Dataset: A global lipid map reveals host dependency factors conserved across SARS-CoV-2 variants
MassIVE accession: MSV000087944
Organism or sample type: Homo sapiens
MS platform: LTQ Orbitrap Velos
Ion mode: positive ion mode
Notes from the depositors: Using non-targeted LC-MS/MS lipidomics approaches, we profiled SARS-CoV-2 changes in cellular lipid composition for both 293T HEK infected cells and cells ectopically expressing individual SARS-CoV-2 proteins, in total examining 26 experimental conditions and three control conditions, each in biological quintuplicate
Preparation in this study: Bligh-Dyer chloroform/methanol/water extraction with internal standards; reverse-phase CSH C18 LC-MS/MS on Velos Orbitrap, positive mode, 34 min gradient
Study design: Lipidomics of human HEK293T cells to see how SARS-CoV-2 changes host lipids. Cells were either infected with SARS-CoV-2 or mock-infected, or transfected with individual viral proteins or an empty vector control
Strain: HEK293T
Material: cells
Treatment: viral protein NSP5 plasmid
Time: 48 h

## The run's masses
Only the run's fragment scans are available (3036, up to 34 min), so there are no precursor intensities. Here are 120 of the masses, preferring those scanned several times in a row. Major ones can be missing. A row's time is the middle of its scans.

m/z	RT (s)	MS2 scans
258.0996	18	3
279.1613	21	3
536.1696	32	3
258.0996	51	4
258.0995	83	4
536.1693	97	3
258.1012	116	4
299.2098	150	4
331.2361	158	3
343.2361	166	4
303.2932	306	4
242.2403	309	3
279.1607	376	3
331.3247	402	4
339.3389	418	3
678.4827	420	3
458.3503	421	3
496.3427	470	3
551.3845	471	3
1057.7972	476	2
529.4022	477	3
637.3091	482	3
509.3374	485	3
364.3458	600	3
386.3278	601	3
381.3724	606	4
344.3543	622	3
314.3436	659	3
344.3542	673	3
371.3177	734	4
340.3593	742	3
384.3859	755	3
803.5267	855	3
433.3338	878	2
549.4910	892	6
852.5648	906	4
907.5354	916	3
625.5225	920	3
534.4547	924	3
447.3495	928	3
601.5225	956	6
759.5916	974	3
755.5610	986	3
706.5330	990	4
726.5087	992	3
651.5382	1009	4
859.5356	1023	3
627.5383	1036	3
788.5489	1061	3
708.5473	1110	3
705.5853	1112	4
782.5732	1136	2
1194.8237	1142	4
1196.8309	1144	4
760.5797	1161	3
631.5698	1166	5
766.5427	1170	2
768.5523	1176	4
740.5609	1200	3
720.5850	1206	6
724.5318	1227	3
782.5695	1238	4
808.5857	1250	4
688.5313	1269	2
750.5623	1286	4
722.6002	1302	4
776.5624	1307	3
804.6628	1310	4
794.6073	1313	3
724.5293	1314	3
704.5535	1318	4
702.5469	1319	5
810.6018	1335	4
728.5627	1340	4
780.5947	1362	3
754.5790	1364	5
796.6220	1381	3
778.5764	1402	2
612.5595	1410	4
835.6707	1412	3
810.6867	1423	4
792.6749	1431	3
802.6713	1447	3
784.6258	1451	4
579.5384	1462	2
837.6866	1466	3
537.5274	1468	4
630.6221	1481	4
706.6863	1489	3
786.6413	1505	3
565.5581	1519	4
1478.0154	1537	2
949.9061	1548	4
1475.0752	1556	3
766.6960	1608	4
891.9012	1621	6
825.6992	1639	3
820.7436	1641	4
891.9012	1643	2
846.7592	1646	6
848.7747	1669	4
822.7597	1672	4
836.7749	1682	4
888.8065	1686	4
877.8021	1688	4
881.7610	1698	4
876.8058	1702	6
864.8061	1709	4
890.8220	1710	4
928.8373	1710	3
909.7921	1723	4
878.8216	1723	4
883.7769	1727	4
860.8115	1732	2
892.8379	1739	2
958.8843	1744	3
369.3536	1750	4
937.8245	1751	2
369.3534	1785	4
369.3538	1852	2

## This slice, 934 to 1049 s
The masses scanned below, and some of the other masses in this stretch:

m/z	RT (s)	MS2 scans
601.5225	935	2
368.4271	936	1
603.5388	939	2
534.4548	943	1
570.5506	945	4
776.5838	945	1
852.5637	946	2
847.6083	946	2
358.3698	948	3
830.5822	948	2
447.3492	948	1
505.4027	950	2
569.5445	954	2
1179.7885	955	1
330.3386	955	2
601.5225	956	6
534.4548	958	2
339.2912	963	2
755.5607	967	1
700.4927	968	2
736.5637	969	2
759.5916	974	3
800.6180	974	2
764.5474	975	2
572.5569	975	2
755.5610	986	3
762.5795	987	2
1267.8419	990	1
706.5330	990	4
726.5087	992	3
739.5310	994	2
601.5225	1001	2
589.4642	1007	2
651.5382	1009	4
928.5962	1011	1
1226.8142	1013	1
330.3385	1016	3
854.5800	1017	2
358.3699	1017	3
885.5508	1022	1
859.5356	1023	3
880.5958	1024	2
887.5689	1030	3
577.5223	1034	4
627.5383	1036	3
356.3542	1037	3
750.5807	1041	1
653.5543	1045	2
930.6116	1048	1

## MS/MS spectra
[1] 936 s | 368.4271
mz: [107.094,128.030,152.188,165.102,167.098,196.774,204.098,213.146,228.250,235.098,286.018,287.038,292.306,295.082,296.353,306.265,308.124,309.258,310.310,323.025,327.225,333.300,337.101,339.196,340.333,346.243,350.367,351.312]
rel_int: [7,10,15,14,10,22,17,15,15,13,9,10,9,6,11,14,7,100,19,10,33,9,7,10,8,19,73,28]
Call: Best ion formula, uncertain: C25H54N+. Much of the strong signal is not assigned to this ion.

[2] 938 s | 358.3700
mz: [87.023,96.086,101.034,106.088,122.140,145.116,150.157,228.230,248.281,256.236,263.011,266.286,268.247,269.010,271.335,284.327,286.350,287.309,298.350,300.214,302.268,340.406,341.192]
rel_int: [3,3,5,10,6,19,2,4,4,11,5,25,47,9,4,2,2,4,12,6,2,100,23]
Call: Best ion formula, uncertain: C22H48NO2+.

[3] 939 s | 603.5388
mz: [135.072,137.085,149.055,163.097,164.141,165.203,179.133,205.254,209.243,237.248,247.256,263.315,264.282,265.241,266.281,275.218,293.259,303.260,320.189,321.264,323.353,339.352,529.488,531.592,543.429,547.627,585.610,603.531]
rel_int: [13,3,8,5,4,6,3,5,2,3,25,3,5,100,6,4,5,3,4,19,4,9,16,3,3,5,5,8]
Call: The ion is C39H71O4+. This scan alone may not settle the call. Much of the strong signal is not assigned to this ion.

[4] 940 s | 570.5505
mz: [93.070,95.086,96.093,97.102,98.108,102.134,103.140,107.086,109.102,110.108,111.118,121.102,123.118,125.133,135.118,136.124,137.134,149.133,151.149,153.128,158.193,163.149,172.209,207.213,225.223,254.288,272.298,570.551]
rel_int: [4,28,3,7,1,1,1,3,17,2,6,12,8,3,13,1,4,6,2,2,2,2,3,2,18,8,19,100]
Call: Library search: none. No confident formula. Fragments with one fitting formula: 135.118 C10H15+, 123.118 C9H15+, 121.102 C9H13+, 109.102 C8H13+, 95.086 C7H11+.

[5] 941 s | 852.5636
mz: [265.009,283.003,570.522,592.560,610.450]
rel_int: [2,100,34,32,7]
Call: Best ion formula, uncertain: C43H83NO13P+. This scan alone may not settle the call.

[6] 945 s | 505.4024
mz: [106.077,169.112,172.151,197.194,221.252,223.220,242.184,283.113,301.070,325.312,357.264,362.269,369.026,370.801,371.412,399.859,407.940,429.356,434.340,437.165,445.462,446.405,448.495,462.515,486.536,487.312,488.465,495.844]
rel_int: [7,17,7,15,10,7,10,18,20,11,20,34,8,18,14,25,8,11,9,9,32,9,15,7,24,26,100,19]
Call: Best ion formula, uncertain: C30H53N2O4+. This scan alone may not settle the call. Much of the strong signal is not assigned to this ion.

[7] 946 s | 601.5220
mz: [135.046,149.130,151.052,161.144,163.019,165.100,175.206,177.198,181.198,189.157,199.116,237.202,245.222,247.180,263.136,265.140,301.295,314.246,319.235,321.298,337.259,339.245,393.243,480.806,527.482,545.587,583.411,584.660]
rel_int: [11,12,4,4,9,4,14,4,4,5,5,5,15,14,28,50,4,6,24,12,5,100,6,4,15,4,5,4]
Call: Best ion formula, uncertain: C39H69O4+. Much of the strong signal is not assigned to this ion.

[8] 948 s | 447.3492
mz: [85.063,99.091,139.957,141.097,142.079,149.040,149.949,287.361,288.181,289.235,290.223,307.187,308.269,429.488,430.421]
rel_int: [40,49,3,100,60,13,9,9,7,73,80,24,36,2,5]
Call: Best ion formula, uncertain: C28H47O4+. This scan alone may not settle the call.

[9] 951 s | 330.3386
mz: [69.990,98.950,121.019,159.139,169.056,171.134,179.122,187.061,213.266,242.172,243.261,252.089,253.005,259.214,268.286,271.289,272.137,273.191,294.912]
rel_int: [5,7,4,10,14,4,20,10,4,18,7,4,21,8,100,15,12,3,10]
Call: Best ion formula, uncertain: C20H44NO2+. Much of the strong signal is not assigned to this ion.

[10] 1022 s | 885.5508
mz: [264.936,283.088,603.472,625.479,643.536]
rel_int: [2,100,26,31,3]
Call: Likely the lipid PI 36:2 (C45H83O13P, [M+Na]+). This scan alone may not settle the call.

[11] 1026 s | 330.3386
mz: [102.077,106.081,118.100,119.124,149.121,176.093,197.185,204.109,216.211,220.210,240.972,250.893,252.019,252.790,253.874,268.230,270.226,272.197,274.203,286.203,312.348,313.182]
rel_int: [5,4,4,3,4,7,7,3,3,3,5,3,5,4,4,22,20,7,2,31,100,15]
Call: Best ion formula, uncertain: C20H44NO2+. Much of the strong signal is not assigned to this ion.

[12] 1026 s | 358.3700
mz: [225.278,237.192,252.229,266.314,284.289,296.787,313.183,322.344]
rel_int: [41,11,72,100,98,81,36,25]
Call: Best ion formula, uncertain: C22H48NO2+.

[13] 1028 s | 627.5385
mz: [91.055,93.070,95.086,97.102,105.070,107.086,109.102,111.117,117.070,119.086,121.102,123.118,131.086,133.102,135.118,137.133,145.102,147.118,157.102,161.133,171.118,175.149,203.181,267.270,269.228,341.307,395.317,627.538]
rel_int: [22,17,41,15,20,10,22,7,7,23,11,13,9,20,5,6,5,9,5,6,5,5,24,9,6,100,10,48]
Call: Peaks explained: 341.307 C21H41O3+, 95.086 C7H11+. Best ion formula, uncertain: C41H71O4+.

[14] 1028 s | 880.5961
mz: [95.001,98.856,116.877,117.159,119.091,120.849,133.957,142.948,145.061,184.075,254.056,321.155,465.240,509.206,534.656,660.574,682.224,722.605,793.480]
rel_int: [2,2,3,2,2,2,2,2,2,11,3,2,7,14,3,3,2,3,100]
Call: Elutes with scan 10, and the two masses fit one molecule, C45H83O13P, as [M+Na]+ there and [M+NH4]+ here. That would make the ion C45H87NO13P+.

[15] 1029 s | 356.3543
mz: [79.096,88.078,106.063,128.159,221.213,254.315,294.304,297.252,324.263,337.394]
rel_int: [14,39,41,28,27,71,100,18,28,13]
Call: Best ion formula, uncertain: C22H46NO2+. Much of the strong signal is not assigned to this ion.

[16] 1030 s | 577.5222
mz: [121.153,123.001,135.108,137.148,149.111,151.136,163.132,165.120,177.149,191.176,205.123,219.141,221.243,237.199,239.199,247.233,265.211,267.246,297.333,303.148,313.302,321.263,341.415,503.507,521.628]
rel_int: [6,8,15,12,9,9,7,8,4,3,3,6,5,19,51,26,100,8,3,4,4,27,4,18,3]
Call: Best ion formula, uncertain: C37H69O4+. This scan alone may not settle the call. Much of the strong signal is not assigned to this ion.

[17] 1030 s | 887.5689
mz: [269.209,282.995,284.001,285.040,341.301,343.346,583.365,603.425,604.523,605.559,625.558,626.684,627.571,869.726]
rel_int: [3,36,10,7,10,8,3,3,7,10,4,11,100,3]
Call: Best ion formula, uncertain: C47H84O13P+. This scan alone may not settle the call.

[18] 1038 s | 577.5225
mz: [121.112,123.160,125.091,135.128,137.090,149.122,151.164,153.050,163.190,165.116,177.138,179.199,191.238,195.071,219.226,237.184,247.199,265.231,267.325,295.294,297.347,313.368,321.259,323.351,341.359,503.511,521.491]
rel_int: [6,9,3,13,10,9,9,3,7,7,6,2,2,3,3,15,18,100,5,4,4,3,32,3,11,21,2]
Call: Best ion formula, uncertain: C37H69O4+. This scan alone may not settle the call. Much of the strong signal is not assigned to this ion.

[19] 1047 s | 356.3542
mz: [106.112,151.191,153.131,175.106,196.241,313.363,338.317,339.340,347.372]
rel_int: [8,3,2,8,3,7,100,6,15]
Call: Best ion formula, uncertain: C22H46NO2+.

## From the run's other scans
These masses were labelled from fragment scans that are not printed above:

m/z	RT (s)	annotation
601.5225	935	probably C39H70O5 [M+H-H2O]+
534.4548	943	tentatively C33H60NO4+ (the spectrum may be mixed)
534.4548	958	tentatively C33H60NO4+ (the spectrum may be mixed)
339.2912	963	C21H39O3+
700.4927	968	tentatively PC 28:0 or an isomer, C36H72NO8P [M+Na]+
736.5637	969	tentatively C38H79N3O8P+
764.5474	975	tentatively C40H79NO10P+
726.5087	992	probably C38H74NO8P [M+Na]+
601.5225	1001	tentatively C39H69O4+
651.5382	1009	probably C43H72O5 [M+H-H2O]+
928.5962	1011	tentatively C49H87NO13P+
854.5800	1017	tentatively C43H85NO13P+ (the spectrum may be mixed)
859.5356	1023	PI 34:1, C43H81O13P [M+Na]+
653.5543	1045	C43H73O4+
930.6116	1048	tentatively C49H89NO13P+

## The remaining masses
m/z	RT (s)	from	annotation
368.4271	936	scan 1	tentatively C25H54N+ (the spectrum may be mixed)
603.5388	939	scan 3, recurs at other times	probably C39H71O4+ (the spectrum may be mixed) (perhaps background, or a peak's tail)
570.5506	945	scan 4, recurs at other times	no label (perhaps background, or a peak's tail)
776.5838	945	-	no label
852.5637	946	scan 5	tentatively C43H83NO13P+
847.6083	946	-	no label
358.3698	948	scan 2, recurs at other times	tentatively C22H48NO2+ (perhaps background, or a peak's tail)
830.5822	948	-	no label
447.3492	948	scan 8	tentatively C28H47O4+
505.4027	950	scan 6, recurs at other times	tentatively C30H53N2O4+ (the spectrum may be mixed) (perhaps background, or a peak's tail)
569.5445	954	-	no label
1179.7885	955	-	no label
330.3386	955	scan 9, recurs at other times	tentatively C20H44NO2+ (the spectrum may be mixed) (perhaps background, or a peak's tail)
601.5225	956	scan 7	tentatively C39H69O4+ (the spectrum may be mixed)
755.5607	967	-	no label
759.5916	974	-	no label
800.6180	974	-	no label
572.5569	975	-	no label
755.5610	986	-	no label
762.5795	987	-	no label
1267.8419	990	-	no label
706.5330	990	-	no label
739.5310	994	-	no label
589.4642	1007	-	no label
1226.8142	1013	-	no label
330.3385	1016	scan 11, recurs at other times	tentatively C20H44NO2+ (the spectrum may be mixed) (perhaps background, or a peak's tail)
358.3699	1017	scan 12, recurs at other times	tentatively C22H48NO2+ (perhaps background, or a peak's tail)
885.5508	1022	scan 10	likely PI 36:2, C45H83O13P [M+Na]+
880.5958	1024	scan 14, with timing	probably [M+NH4]+ of the molecule that gives 885.5508 (likely PI 36:2)
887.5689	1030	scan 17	tentatively C47H84O13P+
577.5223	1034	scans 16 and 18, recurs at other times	tentatively C37H69O4+ (the spectrum may be mixed) (perhaps background, or a peak's tail)
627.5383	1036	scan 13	tentatively C41H71O4+
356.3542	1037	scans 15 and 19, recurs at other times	tentatively C22H46NO2+ (the spectrum may be mixed) (perhaps background, or a peak's tail)
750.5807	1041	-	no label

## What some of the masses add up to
- At 1022 s, 2 masses probably come from one molecule, likely PI 36:2 (C45H83O13P): 885.5508 [M+Na]+ and 880.5958 [M+NH4]+.